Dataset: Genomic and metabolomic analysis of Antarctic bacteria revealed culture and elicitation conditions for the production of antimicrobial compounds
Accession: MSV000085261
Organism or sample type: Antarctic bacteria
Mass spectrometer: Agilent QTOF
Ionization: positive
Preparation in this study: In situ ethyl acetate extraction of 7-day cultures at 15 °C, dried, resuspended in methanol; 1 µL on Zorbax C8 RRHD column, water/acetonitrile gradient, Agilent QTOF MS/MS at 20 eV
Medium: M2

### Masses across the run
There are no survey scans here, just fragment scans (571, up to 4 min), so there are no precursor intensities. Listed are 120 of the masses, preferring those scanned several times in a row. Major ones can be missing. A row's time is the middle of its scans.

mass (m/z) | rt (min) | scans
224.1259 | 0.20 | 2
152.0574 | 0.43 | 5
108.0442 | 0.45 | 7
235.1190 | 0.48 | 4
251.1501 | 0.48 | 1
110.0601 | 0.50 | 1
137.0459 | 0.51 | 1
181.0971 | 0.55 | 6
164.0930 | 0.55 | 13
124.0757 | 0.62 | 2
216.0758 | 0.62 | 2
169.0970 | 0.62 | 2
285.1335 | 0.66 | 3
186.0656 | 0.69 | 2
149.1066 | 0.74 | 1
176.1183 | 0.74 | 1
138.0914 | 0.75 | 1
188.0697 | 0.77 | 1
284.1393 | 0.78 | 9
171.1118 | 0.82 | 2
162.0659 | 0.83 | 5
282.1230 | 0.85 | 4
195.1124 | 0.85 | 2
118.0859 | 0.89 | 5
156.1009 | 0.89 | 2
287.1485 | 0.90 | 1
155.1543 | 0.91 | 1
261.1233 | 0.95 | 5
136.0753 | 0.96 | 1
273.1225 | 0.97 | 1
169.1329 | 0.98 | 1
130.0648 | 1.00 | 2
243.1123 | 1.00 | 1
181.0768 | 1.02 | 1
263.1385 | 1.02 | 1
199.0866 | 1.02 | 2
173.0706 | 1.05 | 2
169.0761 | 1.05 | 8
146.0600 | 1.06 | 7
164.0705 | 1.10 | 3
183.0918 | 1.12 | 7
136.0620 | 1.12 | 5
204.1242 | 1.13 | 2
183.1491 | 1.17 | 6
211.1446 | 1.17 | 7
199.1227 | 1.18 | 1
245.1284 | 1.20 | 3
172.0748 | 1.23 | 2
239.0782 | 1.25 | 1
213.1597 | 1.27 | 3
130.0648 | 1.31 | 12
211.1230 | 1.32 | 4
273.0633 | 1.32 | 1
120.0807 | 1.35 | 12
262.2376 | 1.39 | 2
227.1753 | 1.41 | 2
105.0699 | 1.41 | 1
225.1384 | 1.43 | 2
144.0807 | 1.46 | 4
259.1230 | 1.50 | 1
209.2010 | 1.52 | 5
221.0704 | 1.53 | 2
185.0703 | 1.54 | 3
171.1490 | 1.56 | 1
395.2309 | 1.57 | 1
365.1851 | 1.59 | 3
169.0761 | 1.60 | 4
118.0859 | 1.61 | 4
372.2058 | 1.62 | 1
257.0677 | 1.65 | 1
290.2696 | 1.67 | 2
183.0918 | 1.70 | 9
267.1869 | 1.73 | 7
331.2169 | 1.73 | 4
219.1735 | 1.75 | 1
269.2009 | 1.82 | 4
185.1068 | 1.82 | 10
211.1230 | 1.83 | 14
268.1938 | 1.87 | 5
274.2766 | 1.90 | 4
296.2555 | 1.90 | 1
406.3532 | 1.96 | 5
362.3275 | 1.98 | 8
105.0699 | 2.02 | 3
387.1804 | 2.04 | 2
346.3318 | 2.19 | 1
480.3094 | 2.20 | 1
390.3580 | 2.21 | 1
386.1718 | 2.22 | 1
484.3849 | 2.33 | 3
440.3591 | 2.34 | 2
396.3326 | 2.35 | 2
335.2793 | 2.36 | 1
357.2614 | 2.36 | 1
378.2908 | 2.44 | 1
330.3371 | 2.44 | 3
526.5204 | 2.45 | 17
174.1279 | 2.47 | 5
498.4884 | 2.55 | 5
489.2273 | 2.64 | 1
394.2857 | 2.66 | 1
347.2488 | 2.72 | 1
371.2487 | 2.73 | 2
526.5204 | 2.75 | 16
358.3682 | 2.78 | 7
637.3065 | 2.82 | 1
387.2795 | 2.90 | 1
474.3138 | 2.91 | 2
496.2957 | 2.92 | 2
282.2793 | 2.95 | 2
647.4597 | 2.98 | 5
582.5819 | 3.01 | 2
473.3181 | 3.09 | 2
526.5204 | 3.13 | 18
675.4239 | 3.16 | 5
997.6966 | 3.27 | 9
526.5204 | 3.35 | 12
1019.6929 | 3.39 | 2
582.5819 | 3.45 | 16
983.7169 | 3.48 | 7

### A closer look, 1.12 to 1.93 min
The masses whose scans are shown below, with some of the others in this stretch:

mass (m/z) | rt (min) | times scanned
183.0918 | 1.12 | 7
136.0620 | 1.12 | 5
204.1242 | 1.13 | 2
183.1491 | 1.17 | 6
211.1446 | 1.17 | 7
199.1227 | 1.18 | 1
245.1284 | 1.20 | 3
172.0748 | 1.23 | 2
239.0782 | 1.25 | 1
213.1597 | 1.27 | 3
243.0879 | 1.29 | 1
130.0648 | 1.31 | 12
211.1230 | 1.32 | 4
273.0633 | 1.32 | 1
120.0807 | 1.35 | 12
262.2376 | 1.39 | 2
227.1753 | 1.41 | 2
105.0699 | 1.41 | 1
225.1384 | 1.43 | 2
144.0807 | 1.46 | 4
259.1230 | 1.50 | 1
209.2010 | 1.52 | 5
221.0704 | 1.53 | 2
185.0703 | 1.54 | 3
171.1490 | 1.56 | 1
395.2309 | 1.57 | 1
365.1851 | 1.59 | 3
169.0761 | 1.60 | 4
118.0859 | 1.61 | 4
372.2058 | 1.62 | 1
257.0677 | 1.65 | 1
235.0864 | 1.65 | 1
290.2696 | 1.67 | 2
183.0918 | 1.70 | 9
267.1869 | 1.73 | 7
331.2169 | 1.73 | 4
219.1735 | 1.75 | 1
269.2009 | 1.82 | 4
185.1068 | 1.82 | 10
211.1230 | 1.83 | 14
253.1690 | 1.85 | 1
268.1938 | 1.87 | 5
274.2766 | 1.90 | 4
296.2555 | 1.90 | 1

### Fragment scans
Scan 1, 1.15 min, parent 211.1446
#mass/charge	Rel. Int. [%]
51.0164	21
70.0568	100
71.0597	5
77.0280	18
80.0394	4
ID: Best ion formula, uncertain: C11H19N2O2+. This scan alone may not settle the call. Some main peaks are unassigned, so the spectrum may be mixed.

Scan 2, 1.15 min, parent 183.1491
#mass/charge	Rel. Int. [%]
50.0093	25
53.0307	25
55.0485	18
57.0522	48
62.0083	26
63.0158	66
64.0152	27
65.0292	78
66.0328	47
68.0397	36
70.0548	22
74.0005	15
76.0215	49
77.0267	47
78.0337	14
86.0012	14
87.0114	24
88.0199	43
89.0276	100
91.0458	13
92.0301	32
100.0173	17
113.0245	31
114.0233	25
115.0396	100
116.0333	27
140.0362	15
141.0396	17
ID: Best ion formula, uncertain: C10H19N2O+. This scan alone may not settle the call. Some main peaks are unassigned, so the spectrum may be mixed.

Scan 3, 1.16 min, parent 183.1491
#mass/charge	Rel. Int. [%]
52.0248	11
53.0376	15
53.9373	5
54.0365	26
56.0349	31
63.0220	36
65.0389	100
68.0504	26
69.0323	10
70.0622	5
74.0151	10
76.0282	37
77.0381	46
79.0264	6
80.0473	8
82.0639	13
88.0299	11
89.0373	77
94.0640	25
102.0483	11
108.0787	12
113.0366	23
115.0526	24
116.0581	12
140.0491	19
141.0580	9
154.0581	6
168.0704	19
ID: C10H19N2O+; most likely C10H18N2O as [M+H]+. No structure assigned. This scan alone may not settle the call.
Assigned peaks:
- 53.0376 C4H5+
- 63.0220 C5H3+
- 65.0389 C5H5+
- 68.0504 C4H6N+
- 69.0323 C4H5O+
- 77.0381 C6H5+
- 82.0639 C5H8N+
- 89.0373 C7H5+
- 94.0640 C6H8N+

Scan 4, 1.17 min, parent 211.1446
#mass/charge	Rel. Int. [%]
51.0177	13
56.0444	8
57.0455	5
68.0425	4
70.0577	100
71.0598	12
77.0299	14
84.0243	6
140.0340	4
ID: The ion is C11H19N2O2+. This scan alone may not settle the call. Some main peaks are unassigned, so the spectrum may be mixed.

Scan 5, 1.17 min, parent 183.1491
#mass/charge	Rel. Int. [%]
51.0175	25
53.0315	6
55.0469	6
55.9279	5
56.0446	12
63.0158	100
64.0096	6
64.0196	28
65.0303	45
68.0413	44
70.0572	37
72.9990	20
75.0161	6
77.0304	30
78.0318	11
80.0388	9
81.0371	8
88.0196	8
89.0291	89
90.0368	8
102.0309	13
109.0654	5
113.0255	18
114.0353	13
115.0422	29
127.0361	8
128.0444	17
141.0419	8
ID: Best ion formula, uncertain: C10H19N2O+. This scan alone may not settle the call. Some main peaks are unassigned, so the spectrum may be mixed.

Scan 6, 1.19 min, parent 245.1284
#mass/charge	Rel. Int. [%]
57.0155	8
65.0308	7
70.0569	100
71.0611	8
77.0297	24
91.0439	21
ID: Best ion formula, uncertain: C14H17N2O2+. This scan alone may not settle the call. Some main peaks are unassigned, so the spectrum may be mixed.

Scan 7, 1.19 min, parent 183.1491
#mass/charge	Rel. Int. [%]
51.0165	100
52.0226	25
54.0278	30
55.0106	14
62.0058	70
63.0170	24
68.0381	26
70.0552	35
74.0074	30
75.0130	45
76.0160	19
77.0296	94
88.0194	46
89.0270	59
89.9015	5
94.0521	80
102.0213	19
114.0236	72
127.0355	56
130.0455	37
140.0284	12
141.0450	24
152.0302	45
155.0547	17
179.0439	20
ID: Best ion formula, uncertain: C10H19N2O+. This scan alone may not settle the call. Some main peaks are unassigned, so the spectrum may be mixed.

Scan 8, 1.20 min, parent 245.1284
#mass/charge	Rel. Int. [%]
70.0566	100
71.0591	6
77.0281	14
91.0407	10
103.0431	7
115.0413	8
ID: Best ion formula, uncertain: C14H17N2O2+. This scan alone may not settle the call. Some main peaks are unassigned, so the spectrum may be mixed.

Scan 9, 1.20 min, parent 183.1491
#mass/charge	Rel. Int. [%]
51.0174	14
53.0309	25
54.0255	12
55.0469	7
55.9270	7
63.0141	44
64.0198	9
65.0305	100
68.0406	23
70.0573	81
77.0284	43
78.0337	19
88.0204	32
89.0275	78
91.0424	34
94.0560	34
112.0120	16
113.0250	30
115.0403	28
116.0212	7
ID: Best ion formula, uncertain: C10H19N2O+. This scan alone may not settle the call. Some main peaks are unassigned, so the spectrum may be mixed.

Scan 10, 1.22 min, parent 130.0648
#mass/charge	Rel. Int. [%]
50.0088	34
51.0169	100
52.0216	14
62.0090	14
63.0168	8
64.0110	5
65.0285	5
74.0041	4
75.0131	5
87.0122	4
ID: Best ion formula, uncertain: C9H8N+. Some main peaks are unassigned, so the spectrum may be mixed.

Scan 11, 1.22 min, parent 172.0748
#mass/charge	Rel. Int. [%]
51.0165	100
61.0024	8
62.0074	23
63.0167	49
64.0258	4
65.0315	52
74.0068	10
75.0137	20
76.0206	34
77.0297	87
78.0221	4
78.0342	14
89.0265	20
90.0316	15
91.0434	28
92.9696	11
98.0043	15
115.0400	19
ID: The ion is C11H10NO+. This scan alone may not settle the call. Some main peaks are unassigned, so the spectrum may be mixed.

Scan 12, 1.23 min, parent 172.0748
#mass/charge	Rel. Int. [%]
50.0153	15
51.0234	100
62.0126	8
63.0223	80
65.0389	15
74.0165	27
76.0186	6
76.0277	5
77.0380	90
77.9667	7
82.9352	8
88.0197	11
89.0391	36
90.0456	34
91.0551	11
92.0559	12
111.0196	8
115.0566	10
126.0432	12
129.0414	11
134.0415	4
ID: Best ion formula, uncertain: C11H10NO+.
Assigned peaks:
- 51.0234 C4H3+
- 63.0223 C5H3+
- 65.0389 C5H5+
- 77.0380 C6H5+
- 89.0391 C7H5+
- 91.0551 C7H7+

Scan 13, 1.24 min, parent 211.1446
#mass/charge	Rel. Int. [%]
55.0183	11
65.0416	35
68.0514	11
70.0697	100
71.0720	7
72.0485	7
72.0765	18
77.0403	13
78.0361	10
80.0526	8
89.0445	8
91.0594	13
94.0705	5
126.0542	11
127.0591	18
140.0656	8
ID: The ion is C11H19N2O2+. This scan alone may not settle the call. Some main peaks are unassigned, so the spectrum may be mixed.

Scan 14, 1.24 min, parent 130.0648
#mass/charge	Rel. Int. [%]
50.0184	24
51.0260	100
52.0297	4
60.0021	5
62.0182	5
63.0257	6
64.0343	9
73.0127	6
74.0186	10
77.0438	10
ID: The ion is C9H8N+. Some main peaks are unassigned, so the spectrum may be mixed.

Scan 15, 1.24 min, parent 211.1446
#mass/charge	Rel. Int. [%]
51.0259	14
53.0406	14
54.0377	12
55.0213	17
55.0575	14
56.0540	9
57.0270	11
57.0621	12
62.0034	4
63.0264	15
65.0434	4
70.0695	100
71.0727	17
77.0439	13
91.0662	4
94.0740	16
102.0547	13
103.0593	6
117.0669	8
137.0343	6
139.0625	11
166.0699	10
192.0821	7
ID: The ion is C11H19N2O2+. This scan alone may not settle the call. Some main peaks are unassigned, so the spectrum may be mixed.

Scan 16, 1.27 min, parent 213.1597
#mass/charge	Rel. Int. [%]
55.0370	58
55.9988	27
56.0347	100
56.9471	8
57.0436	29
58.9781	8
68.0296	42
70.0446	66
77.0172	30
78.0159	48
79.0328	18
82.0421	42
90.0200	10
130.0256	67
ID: Best ion formula, uncertain: C11H21N2O2+. This scan alone may not settle the call. Some main peaks are unassigned, so the spectrum may be mixed.

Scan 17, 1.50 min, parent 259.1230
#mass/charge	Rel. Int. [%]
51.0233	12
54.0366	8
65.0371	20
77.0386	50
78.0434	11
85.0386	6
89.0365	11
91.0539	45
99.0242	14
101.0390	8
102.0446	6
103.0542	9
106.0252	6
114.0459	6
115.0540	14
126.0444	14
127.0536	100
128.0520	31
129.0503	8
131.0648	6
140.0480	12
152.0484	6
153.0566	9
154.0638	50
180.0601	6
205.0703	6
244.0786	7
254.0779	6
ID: C18H15N2+; most likely C18H14N2 as [M+H]+. No structure assigned.
Assigned peaks:
- 51.0233 C4H3+
- 65.0371 C5H5+
- 77.0386 C6H5+
- 91.0539 C7H7+
- 101.0390 C8H5+
- 103.0542 C8H7+
- 115.0540 C9H7+
- 127.0536 C10H7+
- 140.0480 C10H6N+
- 152.0484 C11H6N+
- 154.0638 C11H8N+
Chance of each structure for C18H14N2 [M+H]+:
- 0.09 1-benzyl-9H-pyrido[3,4-b]indole, c1ccc(Cc2nccc3c2[nH]c2ccccc23)cc1
- 0.04 Marinoquinoline C, c1ccc(Cc2nc3ccccc3c3cc[nH]c23)cc1
- 0.87 something else

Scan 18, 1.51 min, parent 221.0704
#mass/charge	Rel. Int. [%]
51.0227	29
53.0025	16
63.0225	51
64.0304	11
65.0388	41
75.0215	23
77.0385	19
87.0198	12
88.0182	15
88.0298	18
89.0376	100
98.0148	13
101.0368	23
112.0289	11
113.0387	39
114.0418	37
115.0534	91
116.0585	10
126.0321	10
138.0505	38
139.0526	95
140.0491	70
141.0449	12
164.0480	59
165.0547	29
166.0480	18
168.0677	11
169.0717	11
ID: C14H9N2O+; most likely C14H8N2O as [M+H]+. No structure assigned.
Assigned peaks:
- 51.0227 C4H3+
- 53.0025 C3HO+
- 63.0225 C5H3+
- 77.0385 C6H5+
- 89.0376 C7H5+
- 101.0368 C8H5+
- 113.0387 C9H5+
- 139.0526 C11H7+
- 140.0491 C10H6N+
- 141.0449 C9H5N2+
Chance of each structure for C14H8N2O [M+H]+:
- 0.19 Canthin-6-one, O=c1ccc2nccc3c4ccccc4n1c23
- 0.05 1,9-Pyrazoloanthrone, O=C1c2ccccc2-c2n[nH]c3cccc1c23
- 0.04 pyrrolo[1,2-a]perimidin-10-one, O=C1C=CC2=Nc3cccc4cccc(c34)N12
- 0.72 something else

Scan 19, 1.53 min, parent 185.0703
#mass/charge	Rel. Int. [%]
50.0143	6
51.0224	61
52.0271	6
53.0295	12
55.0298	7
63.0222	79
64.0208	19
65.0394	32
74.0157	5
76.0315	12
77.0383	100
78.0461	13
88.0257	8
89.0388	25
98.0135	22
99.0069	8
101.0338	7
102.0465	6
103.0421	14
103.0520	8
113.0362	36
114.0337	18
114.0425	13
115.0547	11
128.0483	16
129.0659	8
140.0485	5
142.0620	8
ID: C11H9N2O+; most likely C11H8N2O as [M+H]+. No structure assigned.
Assigned peaks:
- 51.0224 C4H3+
- 55.0298 C2H3N2+
- 63.0222 C5H3+
- 65.0394 C5H5+
- 77.0383 C6H5+
- 89.0388 C7H5+
- 115.0547 C9H7+
- 128.0483 C9H6N+
- 140.0485 C10H6N+

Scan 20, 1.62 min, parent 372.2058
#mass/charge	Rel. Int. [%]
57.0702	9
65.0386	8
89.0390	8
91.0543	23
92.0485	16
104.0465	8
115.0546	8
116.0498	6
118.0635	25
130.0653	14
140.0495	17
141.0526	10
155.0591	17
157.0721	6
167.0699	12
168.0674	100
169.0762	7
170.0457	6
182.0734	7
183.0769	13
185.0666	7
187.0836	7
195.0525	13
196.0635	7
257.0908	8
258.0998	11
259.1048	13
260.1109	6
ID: Low-mass fragments fit 130.0653 C9H8N+, 116.0498 C8H6N+, 115.0546 C9H7+, 91.0543 C7H7+, 89.0390 C7H5+, 65.0386 C5H5+, 57.0702 C4H9+. Formula: undetermined. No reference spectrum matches.

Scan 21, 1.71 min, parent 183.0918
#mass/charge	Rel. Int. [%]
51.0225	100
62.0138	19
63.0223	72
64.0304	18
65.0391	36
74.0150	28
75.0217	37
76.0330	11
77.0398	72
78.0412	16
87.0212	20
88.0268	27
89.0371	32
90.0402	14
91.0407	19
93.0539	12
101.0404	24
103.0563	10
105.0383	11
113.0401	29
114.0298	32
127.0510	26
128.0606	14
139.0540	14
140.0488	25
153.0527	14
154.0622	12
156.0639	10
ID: C12H11N2+; most likely C12H10N2 as [M+H]+. No structure assigned.
Assigned peaks:
- 51.0225 C4H3+
- 63.0223 C5H3+
- 65.0391 C5H5+
- 77.0398 C6H5+
- 89.0371 C7H5+
- 139.0540 C11H7+
- 140.0488 C10H6N+
Chance of each structure for C12H10N2 [M+H]+:
- 0.07 5,10-dihydrophenazine, c1ccc2c(c1)Nc1ccccc1N2
- 0.05 9H-carbazol-3-amine, Nc1ccc2[nH]c3ccccc3c2c1
- 0.88 something else

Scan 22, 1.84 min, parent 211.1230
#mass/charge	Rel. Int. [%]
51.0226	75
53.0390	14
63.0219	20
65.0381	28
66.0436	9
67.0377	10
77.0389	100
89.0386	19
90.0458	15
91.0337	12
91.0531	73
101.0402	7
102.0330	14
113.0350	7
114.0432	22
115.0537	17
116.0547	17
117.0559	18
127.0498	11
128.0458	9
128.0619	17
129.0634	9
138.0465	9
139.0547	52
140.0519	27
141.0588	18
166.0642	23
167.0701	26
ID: C14H15N2+; most likely C14H14N2 as [M+H]+. No structure assigned.
Assigned peaks:
- 51.0226 C4H3+
- 53.0390 C4H5+
- 63.0219 C5H3+
- 65.0381 C5H5+
- 77.0389 C6H5+
- 89.0386 C7H5+
- 91.0531 C7H7+
- 102.0330 C7H4N+
- 115.0537 C9H7+
- 139.0547 C11H7+
- 166.0642 C12H8N+
Chance of each structure for C14H14N2 [M+H]+:
- 0.07 N,N-diphenylaziridin-1-amine, c1ccc(N(c2ccccc2)N2CC2)cc1
- 0.05 2-ethenyl-1,1-diphenylhydrazine, C=CNN(c1ccccc1)c1ccccc1
- 0.88 something else

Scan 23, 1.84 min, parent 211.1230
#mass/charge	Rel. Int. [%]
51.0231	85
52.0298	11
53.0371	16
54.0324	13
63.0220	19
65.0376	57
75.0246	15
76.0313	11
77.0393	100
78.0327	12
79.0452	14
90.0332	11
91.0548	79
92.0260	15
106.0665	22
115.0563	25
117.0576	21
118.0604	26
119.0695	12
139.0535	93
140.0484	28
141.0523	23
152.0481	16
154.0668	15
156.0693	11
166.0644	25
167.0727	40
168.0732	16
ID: C14H15N2+; most likely C14H14N2 as [M+H]+. No structure assigned. This scan alone may not settle the call.
Assigned peaks:
- 51.0231 C4H3+
- 53.0371 C4H5+
- 54.0324 C3H4N+
- 63.0220 C5H3+
- 65.0376 C5H5+
- 77.0393 C6H5+
- 78.0327 C5H4N+
- 90.0332 C6H4N+
- 91.0548 C7H7+
- 139.0535 C11H7+
- 140.0484 C10H6N+
- 152.0481 C11H6N+
- 166.0644 C12H8N+
Chance of each structure for C14H14N2 [M+H]+:
- 0.06 N,N-diphenylaziridin-1-amine, c1ccc(N(c2ccccc2)N2CC2)cc1
- 0.04 2-ethenyl-1,1-diphenylhydrazine, C=CNN(c1ccccc1)c1ccccc1
- 0.90 something else

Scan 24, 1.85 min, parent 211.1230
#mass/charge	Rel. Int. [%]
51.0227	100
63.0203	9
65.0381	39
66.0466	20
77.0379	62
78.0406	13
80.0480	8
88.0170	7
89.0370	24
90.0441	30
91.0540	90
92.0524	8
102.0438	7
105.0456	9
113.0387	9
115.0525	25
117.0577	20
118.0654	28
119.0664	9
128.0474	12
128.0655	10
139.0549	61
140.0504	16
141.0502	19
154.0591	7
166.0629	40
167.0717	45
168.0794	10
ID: C14H15N2+; most likely C14H14N2 as [M+H]+. No structure assigned.
Assigned peaks:
- 51.0227 C4H3+
- 65.0381 C5H5+
- 77.0379 C6H5+
- 80.0480 C5H6N+
- 89.0370 C7H5+
- 91.0540 C7H7+
- 105.0456 C6H5N2+
- 113.0387 C9H5+
- 115.0525 C9H7+
- 118.0654 C8H8N+
- 139.0549 C11H7+
- 140.0504 C10H6N+
- 166.0629 C12H8N+
- 168.0794 C12H10N+
Chance of each structure for C14H14N2 [M+H]+:
- 0.07 N,N-diphenylaziridin-1-amine, c1ccc(N(c2ccccc2)N2CC2)cc1
- 0.05 2-ethenyl-1,1-diphenylhydrazine, C=CNN(c1ccccc1)c1ccccc1
- 0.88 something else

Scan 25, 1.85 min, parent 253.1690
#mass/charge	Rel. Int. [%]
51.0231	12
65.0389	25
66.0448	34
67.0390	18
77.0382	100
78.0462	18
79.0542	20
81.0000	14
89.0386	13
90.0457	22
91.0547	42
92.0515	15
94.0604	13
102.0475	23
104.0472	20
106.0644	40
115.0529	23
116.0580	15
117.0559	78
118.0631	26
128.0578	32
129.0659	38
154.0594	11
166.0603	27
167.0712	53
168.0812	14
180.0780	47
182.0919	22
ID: C17H21N2+; most likely C17H20N2 as [M+H]+. No structure assigned.
Assigned peaks:
- 51.0231 C4H3+
- 65.0389 C5H5+
- 77.0382 C6H5+
- 79.0542 C6H7+
- 89.0386 C7H5+
- 91.0547 C7H7+
- 106.0644 C7H8N+
- 115.0529 C9H7+
- 118.0631 C8H8N+
- 168.0812 C12H10N+

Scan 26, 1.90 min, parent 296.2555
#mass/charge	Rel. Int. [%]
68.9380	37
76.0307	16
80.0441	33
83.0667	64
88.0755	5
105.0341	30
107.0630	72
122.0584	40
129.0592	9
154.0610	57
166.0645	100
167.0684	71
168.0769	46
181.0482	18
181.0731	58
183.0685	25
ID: Best ion formula, uncertain: C16H35NNaO2+. Another ion of the same compound would help confirm this. Some main peaks are unassigned, so the spectrum may be mixed.

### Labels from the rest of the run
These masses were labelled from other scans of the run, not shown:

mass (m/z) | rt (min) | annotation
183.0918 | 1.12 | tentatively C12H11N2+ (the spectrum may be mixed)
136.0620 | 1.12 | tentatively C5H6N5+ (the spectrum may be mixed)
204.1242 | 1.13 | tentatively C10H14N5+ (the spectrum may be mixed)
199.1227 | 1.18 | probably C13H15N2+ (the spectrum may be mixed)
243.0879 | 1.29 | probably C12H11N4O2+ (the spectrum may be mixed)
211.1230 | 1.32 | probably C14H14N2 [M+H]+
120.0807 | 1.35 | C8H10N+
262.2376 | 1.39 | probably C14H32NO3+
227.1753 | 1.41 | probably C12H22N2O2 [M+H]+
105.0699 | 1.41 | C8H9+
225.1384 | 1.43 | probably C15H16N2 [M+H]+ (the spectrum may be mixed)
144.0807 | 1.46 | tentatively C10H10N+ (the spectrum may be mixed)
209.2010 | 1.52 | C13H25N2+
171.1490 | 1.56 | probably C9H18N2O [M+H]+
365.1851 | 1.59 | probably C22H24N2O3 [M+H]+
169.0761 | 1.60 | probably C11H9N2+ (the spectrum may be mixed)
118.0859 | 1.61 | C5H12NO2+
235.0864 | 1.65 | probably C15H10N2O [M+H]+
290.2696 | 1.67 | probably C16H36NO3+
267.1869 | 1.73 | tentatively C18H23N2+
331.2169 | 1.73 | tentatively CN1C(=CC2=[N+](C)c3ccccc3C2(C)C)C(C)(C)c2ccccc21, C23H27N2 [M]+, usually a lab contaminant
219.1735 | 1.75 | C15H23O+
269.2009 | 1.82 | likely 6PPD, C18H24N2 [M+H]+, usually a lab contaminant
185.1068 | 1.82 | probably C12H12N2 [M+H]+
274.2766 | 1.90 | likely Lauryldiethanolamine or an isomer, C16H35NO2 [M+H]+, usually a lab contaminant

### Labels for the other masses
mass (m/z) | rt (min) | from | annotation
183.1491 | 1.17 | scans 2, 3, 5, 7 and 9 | probably C10H18N2O [M+H]+
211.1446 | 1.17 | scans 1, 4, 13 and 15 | tentatively C11H19N2O2+ (the spectrum may be mixed)
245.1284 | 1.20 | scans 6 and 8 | tentatively C14H17N2O2+ (the spectrum may be mixed)
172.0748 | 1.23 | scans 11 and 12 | probably C11H10NO+ (the spectrum may be mixed)
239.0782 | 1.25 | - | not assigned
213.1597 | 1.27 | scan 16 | tentatively C11H21N2O2+ (the spectrum may be mixed)
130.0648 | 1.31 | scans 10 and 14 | tentatively C9H8N+ (the spectrum may be mixed)
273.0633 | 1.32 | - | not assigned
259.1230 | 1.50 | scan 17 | probably C18H14N2 [M+H]+
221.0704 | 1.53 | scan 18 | probably C14H8N2O [M+H]+
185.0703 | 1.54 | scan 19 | probably C11H8N2O [M+H]+
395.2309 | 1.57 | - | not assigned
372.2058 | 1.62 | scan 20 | not assigned
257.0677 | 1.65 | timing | probably [M+Na]+ of the molecule that gives 235.0864 (C15H10N2O)
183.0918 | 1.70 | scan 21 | probably C12H10N2 [M+H]+
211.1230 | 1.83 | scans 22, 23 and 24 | probably C14H14N2 [M+H]+
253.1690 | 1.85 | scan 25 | probably C17H20N2 [M+H]+
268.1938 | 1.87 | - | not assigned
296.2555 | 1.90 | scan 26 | tentatively C16H35NNaO2+ (the spectrum may be mixed)

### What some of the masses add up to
- At 1.65 min, 2 masses probably come from one molecule, C15H10N2O: 235.0864 [M+H]+ and 257.0677 [M+Na]+.